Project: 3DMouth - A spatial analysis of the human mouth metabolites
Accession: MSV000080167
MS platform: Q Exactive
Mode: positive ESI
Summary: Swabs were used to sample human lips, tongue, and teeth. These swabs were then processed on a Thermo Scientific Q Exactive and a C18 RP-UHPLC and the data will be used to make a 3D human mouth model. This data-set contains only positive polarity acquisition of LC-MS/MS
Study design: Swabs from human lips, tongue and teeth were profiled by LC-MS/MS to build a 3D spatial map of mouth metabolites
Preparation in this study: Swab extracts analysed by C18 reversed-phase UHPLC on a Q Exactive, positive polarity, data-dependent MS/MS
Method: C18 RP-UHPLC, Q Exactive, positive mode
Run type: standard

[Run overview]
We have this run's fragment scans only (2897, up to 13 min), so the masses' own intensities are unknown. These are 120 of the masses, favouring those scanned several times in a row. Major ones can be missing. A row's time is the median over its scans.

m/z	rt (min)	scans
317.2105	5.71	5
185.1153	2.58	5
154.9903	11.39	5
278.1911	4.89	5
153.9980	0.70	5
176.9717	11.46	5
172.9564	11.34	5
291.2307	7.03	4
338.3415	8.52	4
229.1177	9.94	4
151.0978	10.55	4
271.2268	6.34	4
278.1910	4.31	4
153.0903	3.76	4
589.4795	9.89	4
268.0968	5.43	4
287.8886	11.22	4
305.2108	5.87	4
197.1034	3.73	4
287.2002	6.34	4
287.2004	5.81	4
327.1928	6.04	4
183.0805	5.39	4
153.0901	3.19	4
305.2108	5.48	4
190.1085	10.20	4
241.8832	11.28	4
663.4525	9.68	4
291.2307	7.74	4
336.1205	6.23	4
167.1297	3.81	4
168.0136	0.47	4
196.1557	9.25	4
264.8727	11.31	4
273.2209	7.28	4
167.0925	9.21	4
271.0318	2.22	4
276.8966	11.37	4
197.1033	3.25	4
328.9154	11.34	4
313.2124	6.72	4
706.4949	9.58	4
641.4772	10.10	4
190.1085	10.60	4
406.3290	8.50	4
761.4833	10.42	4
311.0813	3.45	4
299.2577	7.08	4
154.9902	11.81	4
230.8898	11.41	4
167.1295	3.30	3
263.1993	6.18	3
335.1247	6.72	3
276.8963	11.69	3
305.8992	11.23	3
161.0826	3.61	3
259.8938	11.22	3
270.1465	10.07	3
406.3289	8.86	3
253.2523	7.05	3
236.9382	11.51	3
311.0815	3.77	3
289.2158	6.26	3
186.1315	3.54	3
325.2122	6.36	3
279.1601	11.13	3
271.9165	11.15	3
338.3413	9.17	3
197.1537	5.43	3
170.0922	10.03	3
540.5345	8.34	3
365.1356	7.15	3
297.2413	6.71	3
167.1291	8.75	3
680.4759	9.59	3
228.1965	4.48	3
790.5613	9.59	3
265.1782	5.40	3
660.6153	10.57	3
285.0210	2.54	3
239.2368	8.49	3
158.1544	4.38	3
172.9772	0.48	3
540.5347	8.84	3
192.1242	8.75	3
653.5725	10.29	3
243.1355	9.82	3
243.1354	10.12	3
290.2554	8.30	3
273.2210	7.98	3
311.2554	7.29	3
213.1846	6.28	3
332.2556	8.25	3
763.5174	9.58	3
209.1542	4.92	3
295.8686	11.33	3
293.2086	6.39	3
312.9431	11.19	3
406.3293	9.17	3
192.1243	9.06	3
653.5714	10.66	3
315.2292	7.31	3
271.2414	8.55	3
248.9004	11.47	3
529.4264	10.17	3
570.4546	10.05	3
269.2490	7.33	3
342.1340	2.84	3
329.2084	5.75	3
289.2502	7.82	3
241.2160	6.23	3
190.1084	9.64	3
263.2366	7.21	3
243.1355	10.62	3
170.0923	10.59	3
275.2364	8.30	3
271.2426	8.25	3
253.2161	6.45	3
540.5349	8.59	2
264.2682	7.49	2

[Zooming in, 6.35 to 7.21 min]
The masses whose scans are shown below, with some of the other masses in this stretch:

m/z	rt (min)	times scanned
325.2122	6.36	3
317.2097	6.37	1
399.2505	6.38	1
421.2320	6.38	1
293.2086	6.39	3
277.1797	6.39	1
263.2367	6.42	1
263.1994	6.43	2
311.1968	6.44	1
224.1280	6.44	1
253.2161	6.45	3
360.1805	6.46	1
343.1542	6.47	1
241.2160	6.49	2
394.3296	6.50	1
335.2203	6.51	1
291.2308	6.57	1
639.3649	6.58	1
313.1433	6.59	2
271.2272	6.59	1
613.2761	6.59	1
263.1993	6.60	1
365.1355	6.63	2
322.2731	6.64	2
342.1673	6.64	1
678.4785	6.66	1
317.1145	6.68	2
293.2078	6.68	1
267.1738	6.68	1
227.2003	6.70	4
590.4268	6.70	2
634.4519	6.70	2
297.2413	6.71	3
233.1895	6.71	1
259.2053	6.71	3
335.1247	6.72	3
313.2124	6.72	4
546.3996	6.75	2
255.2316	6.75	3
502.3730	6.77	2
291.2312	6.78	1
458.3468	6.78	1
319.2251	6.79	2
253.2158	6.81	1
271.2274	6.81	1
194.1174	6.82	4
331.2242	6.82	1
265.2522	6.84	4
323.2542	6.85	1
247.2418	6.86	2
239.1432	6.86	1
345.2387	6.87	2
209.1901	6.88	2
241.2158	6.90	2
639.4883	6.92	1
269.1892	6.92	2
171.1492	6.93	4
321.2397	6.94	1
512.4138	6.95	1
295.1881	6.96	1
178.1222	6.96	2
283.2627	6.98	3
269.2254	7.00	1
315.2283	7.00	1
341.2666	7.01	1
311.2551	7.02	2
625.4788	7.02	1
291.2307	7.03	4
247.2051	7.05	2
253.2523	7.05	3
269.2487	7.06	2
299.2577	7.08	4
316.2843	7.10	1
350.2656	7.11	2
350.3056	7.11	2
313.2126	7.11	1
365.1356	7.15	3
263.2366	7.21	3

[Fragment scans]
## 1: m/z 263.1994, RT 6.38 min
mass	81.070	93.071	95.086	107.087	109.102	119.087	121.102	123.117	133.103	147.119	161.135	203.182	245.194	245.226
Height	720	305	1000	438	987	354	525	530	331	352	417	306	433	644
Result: By mass alone: 123.117 C9H15+, 121.102 C9H13+, 109.102 C8H13+, 95.086 C7H11+, 81.070 C6H9+. Candidate ion formulas, none certain: C17H27O2+ 0.10.

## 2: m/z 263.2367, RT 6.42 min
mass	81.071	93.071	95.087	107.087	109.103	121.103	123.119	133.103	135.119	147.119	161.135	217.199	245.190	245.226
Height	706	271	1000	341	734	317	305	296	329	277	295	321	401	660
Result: Losses from the precursor: H2O to 245.226.

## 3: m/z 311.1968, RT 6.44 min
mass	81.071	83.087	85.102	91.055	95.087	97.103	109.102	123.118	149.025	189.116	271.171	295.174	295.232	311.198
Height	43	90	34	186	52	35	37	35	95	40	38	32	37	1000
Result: Best ion formula, uncertain: C19H28NaO2+. Another ion of the same compound would help confirm this.

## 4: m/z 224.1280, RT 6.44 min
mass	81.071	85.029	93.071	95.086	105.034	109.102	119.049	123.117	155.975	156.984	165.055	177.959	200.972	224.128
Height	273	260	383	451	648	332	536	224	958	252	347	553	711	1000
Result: Best ion formula, uncertain: C12H18NO3+.

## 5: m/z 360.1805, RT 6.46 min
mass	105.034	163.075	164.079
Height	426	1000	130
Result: Tentatively Di(propylene glycol) dibenzoate, CC(COCC(C)OC(=O)c1ccccc1)OC(=O)c1ccccc1 (C20H22O5, [M+NH4]+). (p = 0.63).
Peak formulas, by exact mass: 105.034: C7H5O+; 163.075: C10H11O2+
Structure candidates for C20H22O5 [M+NH4]+, most likely first: Di(propylene glycol) dibenzoate, CC(COCC(C)OC(=O)c1ccccc1)OC(=O)c1ccccc1 0.63; 2-(2-benzoyloxypropoxy)propyl benzoate, CC(COC(=O)c1ccccc1)OCC(C)OC(=O)c1ccccc1 0.14; 2-(1-benzoyloxypropan-2-yloxy)propyl benzoate, CC(COC(=O)c1ccccc1)OC(C)COC(=O)c1ccccc1 0.06; 3-(3-benzoyloxypropoxy)propyl benzoate, O=C(OCCCOCCCOC(=O)c1ccccc1)c1ccccc1 0.04; none of these 0.13

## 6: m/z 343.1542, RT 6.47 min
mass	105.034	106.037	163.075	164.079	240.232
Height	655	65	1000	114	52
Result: Elutes with scan 5, and together they fit one molecule, C20H22O5, as [M+NH4]+ there and [M+H]+ here. Tentatively Di(propylene glycol) dibenzoate, CC(COCC(C)OC(=O)c1ccccc1)OC(=O)c1ccccc1 (C20H22O5, [M+H]+). (p = 0.61). Class: Benzene and substituted derivatives.
Peak formulas, by exact mass: 105.034: C7H5O+; 163.075: C10H11O2+
Structure candidates for C20H22O5 [M+H]+, most likely first: Di(propylene glycol) dibenzoate, CC(COCC(C)OC(=O)c1ccccc1)OC(=O)c1ccccc1 0.61; 2-(2-benzoyloxypropoxy)propyl benzoate, CC(COC(=O)c1ccccc1)OCC(C)OC(=O)c1ccccc1 0.11; 3-(3-benzoyloxypropoxy)propyl benzoate, O=C(OCCCOCCCOC(=O)c1ccccc1)c1ccccc1 0.10; 2-(1-benzoyloxypropan-2-yloxy)propyl benzoate, CC(COC(=O)c1ccccc1)OC(C)COC(=O)c1ccccc1 0.09; none of these 0.09

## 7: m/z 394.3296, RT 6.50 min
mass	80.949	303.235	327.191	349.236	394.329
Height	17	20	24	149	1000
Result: Best ion formula, uncertain: C22H45NNaO3+. Another ion of the same compound would help confirm this.

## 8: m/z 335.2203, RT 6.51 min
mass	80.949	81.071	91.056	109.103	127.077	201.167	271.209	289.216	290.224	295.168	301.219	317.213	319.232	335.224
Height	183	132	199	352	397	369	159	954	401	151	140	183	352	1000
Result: Best ion formula, uncertain: C20H31O4+. The call may need more than this one scan.

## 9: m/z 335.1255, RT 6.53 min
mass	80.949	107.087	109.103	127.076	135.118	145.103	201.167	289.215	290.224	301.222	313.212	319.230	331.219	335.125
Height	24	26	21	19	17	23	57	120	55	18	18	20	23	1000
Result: The ion is C19H20NaO4+. Another ion of the same compound would help confirm this.

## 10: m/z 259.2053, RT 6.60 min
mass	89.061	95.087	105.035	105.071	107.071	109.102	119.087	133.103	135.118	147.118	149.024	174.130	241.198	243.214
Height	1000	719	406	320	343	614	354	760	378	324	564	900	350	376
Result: By mass alone: 147.118 C11H15+, 109.102 C8H13+, 105.071 C8H9+.

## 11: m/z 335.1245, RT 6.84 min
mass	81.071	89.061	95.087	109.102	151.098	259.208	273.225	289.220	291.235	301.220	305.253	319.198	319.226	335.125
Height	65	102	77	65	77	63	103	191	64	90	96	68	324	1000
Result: By mass alone: 151.098 C7H11N4+, 109.102 C8H13+, 95.087 C7H11+, 89.061 C4H9O2+. Commonly read as 89.061 (polyethylene glycol unit), though other structures fit.

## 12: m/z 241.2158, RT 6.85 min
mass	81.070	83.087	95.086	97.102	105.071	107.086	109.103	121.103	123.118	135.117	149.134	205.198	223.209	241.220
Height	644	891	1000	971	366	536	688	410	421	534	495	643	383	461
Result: The ion is C15H29O2+. This scan alone may not settle the call.

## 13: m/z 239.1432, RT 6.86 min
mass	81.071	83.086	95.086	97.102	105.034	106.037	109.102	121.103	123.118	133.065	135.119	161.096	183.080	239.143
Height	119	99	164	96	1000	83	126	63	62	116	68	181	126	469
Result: C17H19O+; most likely C17H18O as [M+H]+. No structure assigned. (p = 0.99).
Peak formulas, by exact mass: 81.071: C6H9+; 83.086: C6H11+; 95.086: C7H11+; 97.102: C7H13+; 105.034: C7H5O+; 109.102: C8H13+; 121.103: C9H13+; 133.065: C9H9O+; 161.096: C11H13O+; 183.080: C13H11O+; 239.143: C17H19O+ (precursor)

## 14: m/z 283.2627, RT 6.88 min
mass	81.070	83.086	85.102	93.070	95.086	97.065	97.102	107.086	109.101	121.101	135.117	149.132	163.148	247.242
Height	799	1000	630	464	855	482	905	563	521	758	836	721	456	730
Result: The ion is C18H35O2+. (p = 1.00).
Peak formulas, by exact mass: 81.070: C6H9+; 83.086: C6H11+; 85.102: C6H13+; 93.070: C7H9+; 95.086: C7H11+; 97.065: C6H9O+; 97.102: C7H13+; 107.086: C8H11+; 109.101: C8H13+; 121.101: C9H13+; 135.117: C10H15+; 149.132: C11H17+

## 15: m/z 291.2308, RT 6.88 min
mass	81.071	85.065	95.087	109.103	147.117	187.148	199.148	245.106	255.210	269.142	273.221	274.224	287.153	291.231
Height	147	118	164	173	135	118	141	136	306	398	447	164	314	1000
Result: Losses from the precursor: H2O to 273.221, 2 H2O to 255.210. By mass alone: 147.117 C11H15+, 85.065 C5H9O+, 81.071 C6H9+.

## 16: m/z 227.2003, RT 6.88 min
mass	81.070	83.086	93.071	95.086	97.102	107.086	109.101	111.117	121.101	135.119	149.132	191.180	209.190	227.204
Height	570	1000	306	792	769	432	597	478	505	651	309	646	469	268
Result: C14H27O2+; most likely C14H26O2 as [M+H]+. No structure assigned. (p = 0.96).
Peak formulas, by exact mass: 81.070: C6H9+; 83.086: C6H11+; 95.086: C7H11+; 97.102: C7H13+; 107.086: C8H11+; 109.101: C8H13+; 111.117: C8H15+; 121.101: C9H13+; 149.132: C11H17+; 191.180: C14H23+; 209.190: C14H25O+; 227.204: C14H27O2+ (precursor)
Structure candidates, most likely first: delta-Tetradecalactone, CCCCCCCCCC1CCCC(=O)O1 as [M+H]+ 0.23; gamma-Tetradecalactone, CCCCCCCCCCC1CCC(=O)O1 as [M+H]+ 0.07; hydroxytetradecanoate, CCCCCCCCCCCC(O)CC(=O)O as [M+H-H2O]+ 0.06; none of these 0.64

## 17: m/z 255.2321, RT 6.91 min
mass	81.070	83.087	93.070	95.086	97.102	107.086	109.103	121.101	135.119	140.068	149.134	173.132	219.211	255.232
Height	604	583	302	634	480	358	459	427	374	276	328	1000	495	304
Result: The ion is C16H31O2+.

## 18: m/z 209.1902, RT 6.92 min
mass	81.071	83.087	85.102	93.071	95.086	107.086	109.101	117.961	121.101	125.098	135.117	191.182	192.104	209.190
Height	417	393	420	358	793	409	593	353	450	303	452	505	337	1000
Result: The ion is C14H25O+. (p = 1.00).
Peak formulas, by exact mass: 81.071: C6H9+; 85.102: C6H13+; 95.086: C7H11+; 107.086: C8H11+; 109.101: C8H13+; 121.101: C9H13+; 135.117: C10H15+; 209.190: C14H25O+ (precursor)

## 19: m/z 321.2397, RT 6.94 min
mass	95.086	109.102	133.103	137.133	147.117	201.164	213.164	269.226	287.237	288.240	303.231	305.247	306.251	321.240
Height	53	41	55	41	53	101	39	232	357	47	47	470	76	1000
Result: Best ion formula, uncertain: C18H34NaO3+.

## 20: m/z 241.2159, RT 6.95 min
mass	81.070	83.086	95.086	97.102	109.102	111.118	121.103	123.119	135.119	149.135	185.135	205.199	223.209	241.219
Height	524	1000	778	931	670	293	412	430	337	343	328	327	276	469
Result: C15H29O2+; most likely C15H28O2 as [M+H]+. No structure assigned. (p = 0.95).
Peak formulas, by exact mass: 81.070: C6H9+; 83.086: C6H11+; 95.086: C7H11+; 97.102: C7H13+; 109.102: C8H13+; 241.219: C15H29O2+ (precursor)

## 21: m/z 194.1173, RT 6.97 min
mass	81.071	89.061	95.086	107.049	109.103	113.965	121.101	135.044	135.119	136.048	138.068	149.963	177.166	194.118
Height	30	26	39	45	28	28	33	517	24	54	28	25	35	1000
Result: The ion is C11H16NO2+. (p = 1.00).
Peak formulas, by exact mass: 81.071: C6H9+; 95.086: C7H11+; 107.049: C7H7O+; 121.101: C9H13+; 135.044: C8H7O2+; 194.118: C11H16NO2+ (precursor)

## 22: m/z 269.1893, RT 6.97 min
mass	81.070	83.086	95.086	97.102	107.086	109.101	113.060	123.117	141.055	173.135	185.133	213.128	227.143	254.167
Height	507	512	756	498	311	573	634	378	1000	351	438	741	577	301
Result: Losses from the precursor: C3H6 to 227.143, C4H8 to 213.128. By mass alone: 123.117 C9H15+, 109.101 C8H13+, 107.086 C8H11+, 97.102 C7H13+, 95.086 C7H11+, 83.086 C6H11+, 81.070 C6H9+.

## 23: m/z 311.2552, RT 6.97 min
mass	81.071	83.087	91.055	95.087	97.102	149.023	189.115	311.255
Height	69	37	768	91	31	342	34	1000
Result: Best ion formula, uncertain: C17H36NaO3+.

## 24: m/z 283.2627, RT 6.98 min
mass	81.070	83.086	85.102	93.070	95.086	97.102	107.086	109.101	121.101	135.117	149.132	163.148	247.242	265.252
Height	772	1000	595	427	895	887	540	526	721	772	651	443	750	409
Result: The ion is C18H35O2+. (p = 1.00).
Peak formulas, by exact mass: 81.070: C6H9+; 83.086: C6H11+; 85.102: C6H13+; 93.070: C7H9+; 95.086: C7H11+; 97.102: C7H13+; 107.086: C8H11+; 109.101: C8H13+; 121.101: C9H13+; 135.117: C10H15+; 149.132: C11H17+

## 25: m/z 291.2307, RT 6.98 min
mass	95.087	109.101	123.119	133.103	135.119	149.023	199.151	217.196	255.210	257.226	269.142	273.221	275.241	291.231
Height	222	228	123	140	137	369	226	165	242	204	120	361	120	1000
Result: Losses from the precursor: H2O to 273.221, 2 H2O to 255.210. By mass alone: 109.101 C8H13+.

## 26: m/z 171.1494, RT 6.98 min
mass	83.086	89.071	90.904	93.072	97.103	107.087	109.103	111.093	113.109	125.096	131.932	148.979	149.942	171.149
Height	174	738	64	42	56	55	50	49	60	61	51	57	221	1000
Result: Best ion formula, uncertain: C9H19N2O+. (p = 0.61).
Peak formulas, by exact mass: 83.086: C6H11+; 89.071: C3H9N2O+; 125.096: C8H13O+; 171.149: C9H19N2O+ (precursor)

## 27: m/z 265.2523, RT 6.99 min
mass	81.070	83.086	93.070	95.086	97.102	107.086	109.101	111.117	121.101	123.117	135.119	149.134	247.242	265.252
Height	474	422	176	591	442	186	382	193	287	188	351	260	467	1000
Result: C18H33O+; most likely C18H34O2 as [M+H-H2O]+. No structure assigned. (p = 0.82). Class: Fatty Acyls.
Peak formulas, by exact mass: 81.070: C6H9+; 83.086: C6H11+; 93.070: C7H9+; 95.086: C7H11+; 97.102: C7H13+; 107.086: C8H11+; 109.101: C8H13+; 111.117: C8H15+; 121.101: C9H13+; 123.117: C9H15+; 265.252: C18H33O+ (precursor)

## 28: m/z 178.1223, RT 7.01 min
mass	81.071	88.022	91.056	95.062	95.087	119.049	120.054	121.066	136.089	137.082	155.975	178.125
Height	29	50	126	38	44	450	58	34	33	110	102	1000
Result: Losses from the precursor: C3H9N to 119.049. Candidate ion formulas, none certain: C11H16NO+ 0.19.

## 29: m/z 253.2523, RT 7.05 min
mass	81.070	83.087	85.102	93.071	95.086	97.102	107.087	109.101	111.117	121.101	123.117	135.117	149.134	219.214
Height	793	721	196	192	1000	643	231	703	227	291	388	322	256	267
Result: The ion is C17H33O+. (p = 1.00).
Peak formulas, by exact mass: 81.070: C6H9+; 85.102: C6H13+; 93.071: C7H9+; 95.086: C7H11+; 97.102: C7H13+; 109.101: C8H13+; 111.117: C8H15+; 121.101: C9H13+; 123.117: C9H15+; 135.117: C10H15+
Structure candidates, most likely first: Methyl hexadecanoate, CCCCCCCCCCCCCCCC(=O)OC as [M+H-H2O]+ 0.06; FA 17:0, CCCCCCCCCCCCCCCCC(=O)O as [M+H-H2O]+ 0.06; heptadec-10-en-2-one, CCCCCCC=CCCCCCCCC(C)=O as [M+H]+ 0.05; 4-hydroxyheptadecan-6-one, CCCCCCCCCCCC(=O)CC(O)CCC as [M+H-H2O]+ 0.04; none of these 0.79

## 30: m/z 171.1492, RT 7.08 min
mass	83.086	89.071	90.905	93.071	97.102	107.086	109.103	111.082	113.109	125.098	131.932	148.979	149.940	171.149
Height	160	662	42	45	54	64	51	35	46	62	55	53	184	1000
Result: C9H19N2O+; most likely C9H18N2O as [M+H]+. No structure assigned. (p = 0.80).
Peak formulas, by exact mass: 83.086: C6H11+; 89.071: C3H9N2O+; 93.071: C7H9+; 97.102: C7H13+; 107.086: C8H11+; 111.082: C7H11O+; 171.149: C9H19N2O+ (precursor)

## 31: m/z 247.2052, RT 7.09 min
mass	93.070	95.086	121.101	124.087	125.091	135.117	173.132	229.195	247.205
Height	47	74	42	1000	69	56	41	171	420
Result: The ion is C17H27O+.

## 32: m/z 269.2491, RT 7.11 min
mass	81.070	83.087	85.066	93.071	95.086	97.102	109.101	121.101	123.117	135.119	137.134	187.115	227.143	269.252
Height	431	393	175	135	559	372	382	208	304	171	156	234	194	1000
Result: By mass alone: 123.117 C9H15+, 109.101 C8H13+, 97.102 C7H13+, 95.086 C7H11+, 81.070 C6H9+.

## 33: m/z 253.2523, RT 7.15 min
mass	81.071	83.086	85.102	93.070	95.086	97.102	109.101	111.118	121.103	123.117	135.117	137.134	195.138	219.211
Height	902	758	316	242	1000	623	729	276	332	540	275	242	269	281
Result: The ion is C17H33O+. (p = 1.00).
Peak formulas, by exact mass: 81.071: C6H9+; 83.086: C6H11+; 85.102: C6H13+; 93.070: C7H9+; 95.086: C7H11+; 97.102: C7H13+; 109.101: C8H13+; 123.117: C9H15+; 135.117: C10H15+; 219.211: C16H27+
Structure candidates, most likely first: Methyl hexadecanoate, CCCCCCCCCCCCCCCC(=O)OC as [M+H-H2O]+ 0.06; FA 17:0, CCCCCCCCCCCCCCCCC(=O)O as [M+H-H2O]+ 0.06; heptadec-10-en-2-one, CCCCCCC=CCCCCCCCC(C)=O as [M+H]+ 0.05; 4-hydroxyheptadecan-6-one, CCCCCCCCCCCC(=O)CC(O)CCC as [M+H-H2O]+ 0.04; none of these 0.79

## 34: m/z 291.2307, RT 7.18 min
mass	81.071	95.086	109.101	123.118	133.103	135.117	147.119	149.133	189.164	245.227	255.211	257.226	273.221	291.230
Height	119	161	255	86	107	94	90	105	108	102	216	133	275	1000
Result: Losses from the precursor: H2O to 273.221, 2 H2O to 255.211, CH2O2 to 245.227. By mass alone: 149.133 C11H17+, 135.117 C10H15+, 109.101 C8H13+, 95.086 C7H11+.

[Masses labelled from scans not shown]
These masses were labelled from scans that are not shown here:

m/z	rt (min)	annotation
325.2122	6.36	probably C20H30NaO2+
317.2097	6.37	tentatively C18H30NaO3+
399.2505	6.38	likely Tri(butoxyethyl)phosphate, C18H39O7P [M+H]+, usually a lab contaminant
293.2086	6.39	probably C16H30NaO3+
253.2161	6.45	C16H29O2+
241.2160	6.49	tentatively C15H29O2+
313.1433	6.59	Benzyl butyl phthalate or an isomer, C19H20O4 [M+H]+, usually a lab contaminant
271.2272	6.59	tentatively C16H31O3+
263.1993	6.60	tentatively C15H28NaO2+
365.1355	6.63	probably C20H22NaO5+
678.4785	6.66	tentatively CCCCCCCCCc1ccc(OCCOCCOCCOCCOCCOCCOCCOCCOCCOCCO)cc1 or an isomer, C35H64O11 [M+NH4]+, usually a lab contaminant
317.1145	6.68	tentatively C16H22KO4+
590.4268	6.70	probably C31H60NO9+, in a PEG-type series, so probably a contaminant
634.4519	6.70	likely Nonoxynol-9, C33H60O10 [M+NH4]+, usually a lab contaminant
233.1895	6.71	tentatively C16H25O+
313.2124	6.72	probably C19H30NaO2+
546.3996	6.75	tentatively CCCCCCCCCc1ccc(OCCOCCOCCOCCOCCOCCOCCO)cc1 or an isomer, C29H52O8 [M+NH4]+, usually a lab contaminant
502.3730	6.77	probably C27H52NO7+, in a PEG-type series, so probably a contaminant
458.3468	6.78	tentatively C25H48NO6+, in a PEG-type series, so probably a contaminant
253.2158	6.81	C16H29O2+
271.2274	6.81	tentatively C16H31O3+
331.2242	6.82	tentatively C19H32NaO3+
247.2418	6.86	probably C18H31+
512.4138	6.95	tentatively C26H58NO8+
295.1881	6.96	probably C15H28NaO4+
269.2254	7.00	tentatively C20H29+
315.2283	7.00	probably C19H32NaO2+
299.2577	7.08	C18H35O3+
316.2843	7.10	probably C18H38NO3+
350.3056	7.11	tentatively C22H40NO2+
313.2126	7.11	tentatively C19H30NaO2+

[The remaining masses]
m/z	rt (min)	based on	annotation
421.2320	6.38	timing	probably [M+Na]+ of the molecule that gives 399.2505 (likely Tri(butoxyethyl)phosphate), usually a lab contaminant
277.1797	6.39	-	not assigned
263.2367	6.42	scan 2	not assigned
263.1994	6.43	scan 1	not assigned
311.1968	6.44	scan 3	tentatively C19H28NaO2+
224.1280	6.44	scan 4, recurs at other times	tentatively C12H18NO3+ (perhaps background, or a peak's tail)
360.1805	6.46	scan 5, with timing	probably [M+NH4]+ of the molecule that gives 343.1542 (tentatively Di(propylene glycol) dibenzoate), usually a lab contaminant
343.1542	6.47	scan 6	tentatively Di(propylene glycol) dibenzoate, C20H22O5 [M+H]+, usually a lab contaminant
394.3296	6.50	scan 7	tentatively C22H45NNaO3+
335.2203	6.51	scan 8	tentatively C20H31O4+
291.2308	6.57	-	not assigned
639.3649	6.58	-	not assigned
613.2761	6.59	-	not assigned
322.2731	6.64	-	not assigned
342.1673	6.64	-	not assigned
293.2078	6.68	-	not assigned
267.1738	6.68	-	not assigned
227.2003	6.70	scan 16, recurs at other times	probably C14H26O2 [M+H]+ (perhaps background, or a peak's tail)
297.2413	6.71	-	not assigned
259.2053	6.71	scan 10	not assigned
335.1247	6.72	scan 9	probably C19H20NaO4+
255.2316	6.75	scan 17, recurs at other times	probably C16H31O2+ (perhaps background, or a peak's tail)
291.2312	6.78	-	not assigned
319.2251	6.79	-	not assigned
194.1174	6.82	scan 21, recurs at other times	C11H16NO2+ (perhaps background, or a peak's tail)
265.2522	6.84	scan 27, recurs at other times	probably C18H34O2 [M+H-H2O]+ (perhaps background, or a peak's tail)
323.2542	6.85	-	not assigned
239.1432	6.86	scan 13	probably C17H18O [M+H]+
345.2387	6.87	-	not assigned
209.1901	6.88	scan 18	C14H25O+
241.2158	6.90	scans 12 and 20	probably C15H28O2 [M+H]+
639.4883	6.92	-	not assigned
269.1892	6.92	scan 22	not assigned
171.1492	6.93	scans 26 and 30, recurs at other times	probably C9H18N2O [M+H]+ (perhaps background, or a peak's tail)
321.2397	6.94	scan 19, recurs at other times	tentatively C18H34NaO3+ (perhaps background, or a peak's tail)
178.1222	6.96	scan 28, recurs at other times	not assigned (perhaps background, or a peak's tail)
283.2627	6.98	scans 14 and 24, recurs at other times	C18H35O2+ (perhaps background, or a peak's tail)
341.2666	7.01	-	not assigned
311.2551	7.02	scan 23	tentatively C17H36NaO3+
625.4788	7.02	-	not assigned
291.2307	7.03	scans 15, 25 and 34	not assigned
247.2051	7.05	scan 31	probably C17H27O+
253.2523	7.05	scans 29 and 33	C17H33O+
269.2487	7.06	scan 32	not assigned
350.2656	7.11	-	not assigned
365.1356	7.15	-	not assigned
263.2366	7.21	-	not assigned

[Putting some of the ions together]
- At 6.38 min, 2 masses probably come from one molecule, likely Tri(butoxyethyl)phosphate (C18H39O7P), usually a lab contaminant: 399.2505 [M+H]+ and 421.2320 [M+Na]+.
- At 6.47 min, 2 masses probably come from one molecule, tentatively Di(propylene glycol) dibenzoate (C20H22O5), usually a lab contaminant: 343.1542 [M+H]+ and 360.1805 [M+NH4]+.